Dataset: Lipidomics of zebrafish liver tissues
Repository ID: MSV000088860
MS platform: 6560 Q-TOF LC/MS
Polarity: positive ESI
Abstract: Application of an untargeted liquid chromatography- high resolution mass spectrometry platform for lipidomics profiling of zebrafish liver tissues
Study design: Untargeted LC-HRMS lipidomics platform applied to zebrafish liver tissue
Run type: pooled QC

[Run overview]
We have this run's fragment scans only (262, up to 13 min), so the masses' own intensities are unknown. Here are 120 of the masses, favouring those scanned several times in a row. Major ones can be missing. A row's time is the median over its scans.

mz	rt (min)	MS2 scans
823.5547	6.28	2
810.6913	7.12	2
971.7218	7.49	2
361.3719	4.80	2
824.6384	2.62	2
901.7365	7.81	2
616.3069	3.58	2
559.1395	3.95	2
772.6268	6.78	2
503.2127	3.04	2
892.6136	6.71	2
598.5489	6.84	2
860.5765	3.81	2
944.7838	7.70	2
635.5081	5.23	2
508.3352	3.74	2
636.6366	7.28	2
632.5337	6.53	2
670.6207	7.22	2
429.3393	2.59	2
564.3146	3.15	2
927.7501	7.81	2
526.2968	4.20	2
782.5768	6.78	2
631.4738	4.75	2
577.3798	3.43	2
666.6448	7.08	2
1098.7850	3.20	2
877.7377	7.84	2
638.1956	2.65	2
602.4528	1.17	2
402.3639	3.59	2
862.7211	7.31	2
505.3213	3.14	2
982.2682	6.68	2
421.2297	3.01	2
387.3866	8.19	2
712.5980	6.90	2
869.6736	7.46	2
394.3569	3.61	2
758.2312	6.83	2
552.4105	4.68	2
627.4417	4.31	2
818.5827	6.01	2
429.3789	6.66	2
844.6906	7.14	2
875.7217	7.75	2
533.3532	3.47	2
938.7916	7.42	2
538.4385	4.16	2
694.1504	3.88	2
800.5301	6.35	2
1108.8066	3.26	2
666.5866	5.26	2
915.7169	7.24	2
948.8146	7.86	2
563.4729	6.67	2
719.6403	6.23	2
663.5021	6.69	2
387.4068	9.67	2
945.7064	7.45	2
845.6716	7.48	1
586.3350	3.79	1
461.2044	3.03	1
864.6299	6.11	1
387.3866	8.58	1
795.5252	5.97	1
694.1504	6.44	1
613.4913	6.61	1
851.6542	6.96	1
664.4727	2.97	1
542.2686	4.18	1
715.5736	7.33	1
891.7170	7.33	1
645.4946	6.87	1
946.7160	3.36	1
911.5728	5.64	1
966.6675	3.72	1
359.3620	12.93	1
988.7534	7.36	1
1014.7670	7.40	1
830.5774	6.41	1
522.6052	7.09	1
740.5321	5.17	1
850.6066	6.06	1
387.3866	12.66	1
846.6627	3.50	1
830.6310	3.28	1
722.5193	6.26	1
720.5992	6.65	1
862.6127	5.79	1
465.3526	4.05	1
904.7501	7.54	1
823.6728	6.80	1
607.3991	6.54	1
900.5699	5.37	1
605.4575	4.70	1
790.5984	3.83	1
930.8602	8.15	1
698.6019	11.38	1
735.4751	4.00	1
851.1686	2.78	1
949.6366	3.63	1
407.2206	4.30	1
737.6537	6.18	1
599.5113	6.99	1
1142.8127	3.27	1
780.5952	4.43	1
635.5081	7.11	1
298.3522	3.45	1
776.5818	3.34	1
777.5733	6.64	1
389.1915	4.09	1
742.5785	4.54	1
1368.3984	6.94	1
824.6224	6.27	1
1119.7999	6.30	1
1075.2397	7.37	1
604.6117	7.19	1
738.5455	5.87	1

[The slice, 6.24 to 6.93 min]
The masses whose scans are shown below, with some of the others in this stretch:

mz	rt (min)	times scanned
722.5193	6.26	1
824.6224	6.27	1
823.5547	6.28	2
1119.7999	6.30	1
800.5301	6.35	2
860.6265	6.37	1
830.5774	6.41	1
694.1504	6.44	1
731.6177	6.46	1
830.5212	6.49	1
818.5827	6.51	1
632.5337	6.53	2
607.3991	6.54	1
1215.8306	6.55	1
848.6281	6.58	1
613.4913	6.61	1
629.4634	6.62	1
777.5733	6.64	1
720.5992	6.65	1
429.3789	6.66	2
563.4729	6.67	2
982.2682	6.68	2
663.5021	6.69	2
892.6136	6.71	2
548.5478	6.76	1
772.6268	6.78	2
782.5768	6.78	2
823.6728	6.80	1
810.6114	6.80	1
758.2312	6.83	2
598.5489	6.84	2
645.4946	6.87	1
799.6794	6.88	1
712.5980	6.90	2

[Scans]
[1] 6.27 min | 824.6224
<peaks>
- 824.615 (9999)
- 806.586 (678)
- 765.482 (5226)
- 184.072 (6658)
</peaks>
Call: Ion C47H87NO8P+, likely [M+H]+ of C47H86NO8P; structure open. Likely class: Glycerophospholipids.
Assigned peaks:
  m/z 824.615 C47H87NO8P+ precursor
  m/z 806.586 C47H83O8P+•
  m/z 184.072 C5H15NO4P+

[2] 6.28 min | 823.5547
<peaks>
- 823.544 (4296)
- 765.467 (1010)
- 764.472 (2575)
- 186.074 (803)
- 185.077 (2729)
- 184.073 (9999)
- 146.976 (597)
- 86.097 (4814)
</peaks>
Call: Precursor loses C3H9N to 764.472. Small ions: 86.097 C5H12N+.

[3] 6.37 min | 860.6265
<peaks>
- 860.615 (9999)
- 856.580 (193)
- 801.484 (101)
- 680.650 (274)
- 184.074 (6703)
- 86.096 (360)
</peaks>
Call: PC 42:7, C50H86NO8P, [M+H]+; phosphatidylcholine by its class-specific fragments.
Assigned peaks:
  m/z 860.615 C50H87NO8P+ precursor
  m/z 184.074 C5H15NO4P+
  m/z 86.096 C5H12N+

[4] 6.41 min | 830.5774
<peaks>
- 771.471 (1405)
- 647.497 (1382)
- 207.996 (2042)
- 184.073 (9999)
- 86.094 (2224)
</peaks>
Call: phosphatidylcholine; PC 40:8; C48H80NO8P; [M+H]+. Sum composition; the individual chains are not resolved.
Assigned peaks:
  m/z 184.073 C5H15NO4P+

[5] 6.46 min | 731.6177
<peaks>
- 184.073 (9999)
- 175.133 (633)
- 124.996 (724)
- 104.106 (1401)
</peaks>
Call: The ion is C41H84N2O6P+. Likely class: Sphingolipids.
Assigned peaks:
  m/z 184.073 C5H15NO4P+
  m/z 175.133 C9H19O3+

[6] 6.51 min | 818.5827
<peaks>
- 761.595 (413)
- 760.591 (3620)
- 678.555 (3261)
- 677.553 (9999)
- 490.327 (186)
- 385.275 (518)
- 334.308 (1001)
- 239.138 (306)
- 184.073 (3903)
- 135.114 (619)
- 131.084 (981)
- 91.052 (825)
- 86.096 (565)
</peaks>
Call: Precursor loses C2H8NO4P to 677.553. Small ions: 86.096 C5H12N+.

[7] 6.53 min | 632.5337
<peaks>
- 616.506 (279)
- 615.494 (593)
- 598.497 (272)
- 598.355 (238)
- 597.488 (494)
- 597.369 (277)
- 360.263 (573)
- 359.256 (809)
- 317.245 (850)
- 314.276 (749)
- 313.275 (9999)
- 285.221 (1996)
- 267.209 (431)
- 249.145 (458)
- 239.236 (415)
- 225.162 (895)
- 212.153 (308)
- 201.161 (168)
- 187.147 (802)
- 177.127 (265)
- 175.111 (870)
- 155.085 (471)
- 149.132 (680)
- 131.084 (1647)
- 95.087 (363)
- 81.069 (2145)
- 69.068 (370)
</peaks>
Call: Ion formula probably C39H70NO5+.
Assigned peaks:
  m/z 615.494 C39H67O5+ (NH3 lost)
  m/z 597.488 C39H65O4+ (H2O + NH3 lost)
  m/z 359.256 C23H35O3+
  m/z 317.245 C21H33O2+
  m/z 313.275 C19H37O3+
  m/z 285.221 C20H29O+
  m/z 267.209 C20H27+
  m/z 239.236 C16H31O+
  m/z 187.147 C14H19+
  m/z 175.111 C12H15O+
  m/z 155.085 C12H11+
  m/z 149.132 C11H17+
  m/z 131.084 C10H11+
  m/z 81.069 C6H9+

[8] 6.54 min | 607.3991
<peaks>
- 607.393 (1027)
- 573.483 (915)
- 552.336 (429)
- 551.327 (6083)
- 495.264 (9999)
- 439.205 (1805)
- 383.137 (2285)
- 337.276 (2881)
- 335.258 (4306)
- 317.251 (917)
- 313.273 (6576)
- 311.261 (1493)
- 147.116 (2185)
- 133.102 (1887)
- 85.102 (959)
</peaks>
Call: Small ions: 133.102 C10H13+, 85.102 C6H13+.

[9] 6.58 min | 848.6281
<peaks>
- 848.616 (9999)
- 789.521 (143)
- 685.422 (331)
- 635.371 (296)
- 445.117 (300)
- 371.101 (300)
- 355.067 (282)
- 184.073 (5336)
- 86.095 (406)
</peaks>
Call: Formula only (level 4): ion C49H87NO8P+; adduct uncertain.
Assigned peaks:
  m/z 848.616 C49H87NO8P+ precursor
  m/z 635.371 C35H56O8P+
  m/z 184.073 C5H15NO4P+

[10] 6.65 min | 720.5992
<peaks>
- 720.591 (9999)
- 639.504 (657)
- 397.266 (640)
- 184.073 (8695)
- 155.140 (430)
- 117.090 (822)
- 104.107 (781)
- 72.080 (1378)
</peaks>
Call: Level 3: PC O-32:0 | C40H82NO7P | [M+H]+.
Assigned peaks:
  m/z 720.591 C40H83NO7P+ precursor
  m/z 184.073 C5H15NO4P+
  m/z 104.107 C5H14NO+

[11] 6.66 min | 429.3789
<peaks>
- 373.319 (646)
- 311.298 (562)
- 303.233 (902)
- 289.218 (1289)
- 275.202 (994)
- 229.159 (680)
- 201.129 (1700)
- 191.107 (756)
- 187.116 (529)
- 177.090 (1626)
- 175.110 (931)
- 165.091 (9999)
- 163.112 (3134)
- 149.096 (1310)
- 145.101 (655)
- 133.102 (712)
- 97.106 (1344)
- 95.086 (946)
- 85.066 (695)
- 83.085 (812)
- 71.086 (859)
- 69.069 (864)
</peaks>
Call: The ion is C29H49O2+. Likely class: Prenol lipids.
Possible structures for C29H48O2 [M+H]+ (probability):
  Cc1c(C)c2c(c(C)c1O)CCC(C)(C=CCC(C)CCCC(C)CCCC(C)C)O2 (0.26)
  something else (0.74)
Assigned peaks:
  m/z 303.233 C20H31O2+
  m/z 275.202 C18H27O2+
  m/z 229.159 C16H21O+
  m/z 191.107 C12H15O2+
  m/z 165.091 C10H13O2+
  m/z 163.112 C11H15O+
  m/z 149.096 C10H13O+
  m/z 145.101 C11H13+
  m/z 133.102 C10H13+
  m/z 95.086 C7H11+
  m/z 85.066 C5H9O+
  m/z 83.085 C6H11+
  m/z 71.086 C5H11+
  m/z 69.069 C5H9+

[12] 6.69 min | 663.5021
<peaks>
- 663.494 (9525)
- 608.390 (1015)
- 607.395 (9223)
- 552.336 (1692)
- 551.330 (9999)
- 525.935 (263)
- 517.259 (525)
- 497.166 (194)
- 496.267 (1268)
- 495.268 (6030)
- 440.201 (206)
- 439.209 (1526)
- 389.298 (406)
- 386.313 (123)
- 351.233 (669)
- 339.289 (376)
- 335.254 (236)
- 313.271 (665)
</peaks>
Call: Ion formula probably C41H68NaO5+. This ion alone may not settle the call. Some main peaks are unassigned, so the spectrum may be mixed.

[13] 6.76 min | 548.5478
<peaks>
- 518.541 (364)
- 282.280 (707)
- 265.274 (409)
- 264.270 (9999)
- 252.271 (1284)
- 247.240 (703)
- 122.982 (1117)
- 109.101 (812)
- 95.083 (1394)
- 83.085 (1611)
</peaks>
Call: Small ions: 109.101 C8H13+, 83.085 C6H11+. Formula candidates: C36H70NO2+ 0.39.

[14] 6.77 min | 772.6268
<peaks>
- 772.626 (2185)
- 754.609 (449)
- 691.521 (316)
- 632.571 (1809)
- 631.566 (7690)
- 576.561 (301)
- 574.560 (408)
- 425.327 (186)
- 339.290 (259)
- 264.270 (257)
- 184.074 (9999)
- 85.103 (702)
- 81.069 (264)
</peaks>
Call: Lipid: PC O-36:2 (C44H86NO7P, [M+H]+).
Assigned peaks:
  m/z 772.626 C44H87NO7P+ precursor
  m/z 754.609 C44H85NO6P+ (H2O lost)
  m/z 631.566 C41H75O4+
  m/z 184.074 C5H15NO4P+

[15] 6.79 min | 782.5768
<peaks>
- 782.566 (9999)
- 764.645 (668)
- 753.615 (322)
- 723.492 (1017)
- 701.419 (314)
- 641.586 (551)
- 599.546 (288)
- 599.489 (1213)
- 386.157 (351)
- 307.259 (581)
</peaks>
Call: The ion is C42H82NNaO8P+. This scan alone may not settle the call.

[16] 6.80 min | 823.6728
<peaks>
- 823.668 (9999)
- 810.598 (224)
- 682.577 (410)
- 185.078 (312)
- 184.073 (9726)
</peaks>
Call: Ion C48H92N2O6P+, likely [M+H]+ of C48H91N2O6P; structure open. Likely class: Sphingolipids.
Assigned peaks:
  m/z 823.668 C48H92N2O6P+ precursor
  m/z 184.073 C5H15NO4P+

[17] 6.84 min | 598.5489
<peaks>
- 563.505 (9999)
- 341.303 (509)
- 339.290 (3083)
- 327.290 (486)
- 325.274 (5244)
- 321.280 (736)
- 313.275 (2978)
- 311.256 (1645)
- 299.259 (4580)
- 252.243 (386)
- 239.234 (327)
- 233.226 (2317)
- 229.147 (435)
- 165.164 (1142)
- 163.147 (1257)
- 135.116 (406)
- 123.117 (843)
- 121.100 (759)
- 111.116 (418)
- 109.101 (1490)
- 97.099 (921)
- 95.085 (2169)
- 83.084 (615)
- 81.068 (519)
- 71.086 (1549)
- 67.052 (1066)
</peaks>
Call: The ion is C36H72NO5+. Likely class: Glycerolipids.
Assigned peaks:
  m/z 563.505 C36H67O4+ (H2O + NH3 lost)
  m/z 341.303 C21H41O3+
  m/z 339.290 C21H39O3+
  m/z 327.290 C20H39O3+
  m/z 325.274 C20H37O3+
  m/z 321.280 C21H37O2+
  m/z 311.256 C19H35O3+
  m/z 299.259 C18H35O3+
  m/z 233.226 C17H29+
  m/z 165.164 C12H21+
  m/z 135.116 C10H15+
  m/z 123.117 C9H15+
  m/z 121.100 C9H13+
  m/z 111.116 C8H15+
  m/z 109.101 C8H13+
  m/z 95.085 C7H11+
  m/z 71.086 C5H11+

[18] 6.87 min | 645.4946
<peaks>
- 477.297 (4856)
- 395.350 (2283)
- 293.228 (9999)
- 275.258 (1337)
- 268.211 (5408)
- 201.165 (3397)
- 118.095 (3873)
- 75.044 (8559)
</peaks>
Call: Ion formula probably C43H65O4+.
Possible structures for C43H64O4 [M+H]+ (probability):
  CCC=CCC=CCC=CCC=CCC=CCCCC(=O)OCC(C)OC(=O)CCCC=CCC=CCC=CCC=CCC=CCC (0.10)
  something else (0.90)
Assigned peaks:
  m/z 477.297 C31H41O4+
  m/z 395.350 C25H47O3+
  m/z 293.228 C22H29+
  m/z 275.258 C16H35O3+
  m/z 75.044 C3H7O2+

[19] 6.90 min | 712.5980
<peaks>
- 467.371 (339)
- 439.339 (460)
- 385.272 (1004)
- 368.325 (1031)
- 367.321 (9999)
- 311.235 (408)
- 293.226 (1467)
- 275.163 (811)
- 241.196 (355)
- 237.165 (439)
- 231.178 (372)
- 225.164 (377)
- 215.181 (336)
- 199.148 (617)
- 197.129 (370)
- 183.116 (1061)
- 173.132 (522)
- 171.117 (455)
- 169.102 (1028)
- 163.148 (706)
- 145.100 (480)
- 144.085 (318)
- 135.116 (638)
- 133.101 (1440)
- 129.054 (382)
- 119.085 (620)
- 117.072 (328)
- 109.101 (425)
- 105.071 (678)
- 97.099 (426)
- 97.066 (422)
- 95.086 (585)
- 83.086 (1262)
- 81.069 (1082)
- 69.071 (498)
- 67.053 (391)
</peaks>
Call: Ion C45H78NO5+, likely [M+NH4]+ of C45H74O5; structure open.
Assigned peaks:
  m/z 439.339 C26H47O5+
  m/z 385.272 C25H37O3+
  m/z 367.321 C23H43O3+
  m/z 311.235 C22H31O+
  m/z 293.226 C22H29+
  m/z 275.163 C17H23O3+
  m/z 237.165 C18H21+
  m/z 199.148 C15H19+
  m/z 183.116 C14H15+
  m/z 173.132 C13H17+
  m/z 171.117 C13H15+
  m/z 169.102 C13H13+
  m/z 163.148 C12H19+
  m/z 145.100 C11H13+
  m/z 135.116 C10H15+
  m/z 133.101 C10H13+
  m/z 119.085 C9H11+
  m/z 109.101 C8H13+
  m/z 105.071 C8H9+
  m/z 97.066 C6H9O+
  m/z 95.086 C7H11+
  m/z 83.086 C6H11+
  m/z 81.069 C6H9+
  m/z 69.071 C5H9+

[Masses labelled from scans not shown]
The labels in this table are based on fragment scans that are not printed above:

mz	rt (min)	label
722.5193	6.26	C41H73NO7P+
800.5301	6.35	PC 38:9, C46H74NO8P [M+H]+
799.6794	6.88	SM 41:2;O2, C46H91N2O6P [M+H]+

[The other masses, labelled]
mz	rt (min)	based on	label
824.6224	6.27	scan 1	probably C47H86NO8P [M+H]+
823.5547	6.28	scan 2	unknown
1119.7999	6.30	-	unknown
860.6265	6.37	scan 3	PC 42:7, C50H86NO8P [M+H]+
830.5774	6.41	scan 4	PC 40:8, C48H80NO8P [M+H]+
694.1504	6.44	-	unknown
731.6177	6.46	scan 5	C41H84N2O6P+
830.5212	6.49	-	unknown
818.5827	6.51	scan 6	unknown
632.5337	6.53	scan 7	tentatively C39H70NO5+
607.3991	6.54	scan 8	unknown
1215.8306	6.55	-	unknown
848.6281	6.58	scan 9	C49H87NO8P+
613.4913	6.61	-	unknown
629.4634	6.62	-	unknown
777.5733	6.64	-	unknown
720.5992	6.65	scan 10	PC O-32:0, C40H82NO7P [M+H]+
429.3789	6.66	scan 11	C29H49O2+
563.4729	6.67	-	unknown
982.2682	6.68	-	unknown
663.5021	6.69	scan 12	tentatively C41H68NaO5+ (the spectrum may be mixed)
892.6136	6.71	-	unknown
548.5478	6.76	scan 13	unknown
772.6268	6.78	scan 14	PC O-36:2, C44H86NO7P [M+H]+
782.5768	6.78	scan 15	probably C42H82NNaO8P+
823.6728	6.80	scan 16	probably C48H91N2O6P [M+H]+
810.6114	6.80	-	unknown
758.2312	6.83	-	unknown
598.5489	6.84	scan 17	C36H72NO5+
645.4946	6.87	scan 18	tentatively C43H65O4+
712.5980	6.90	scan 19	probably C45H74O5 [M+NH4]+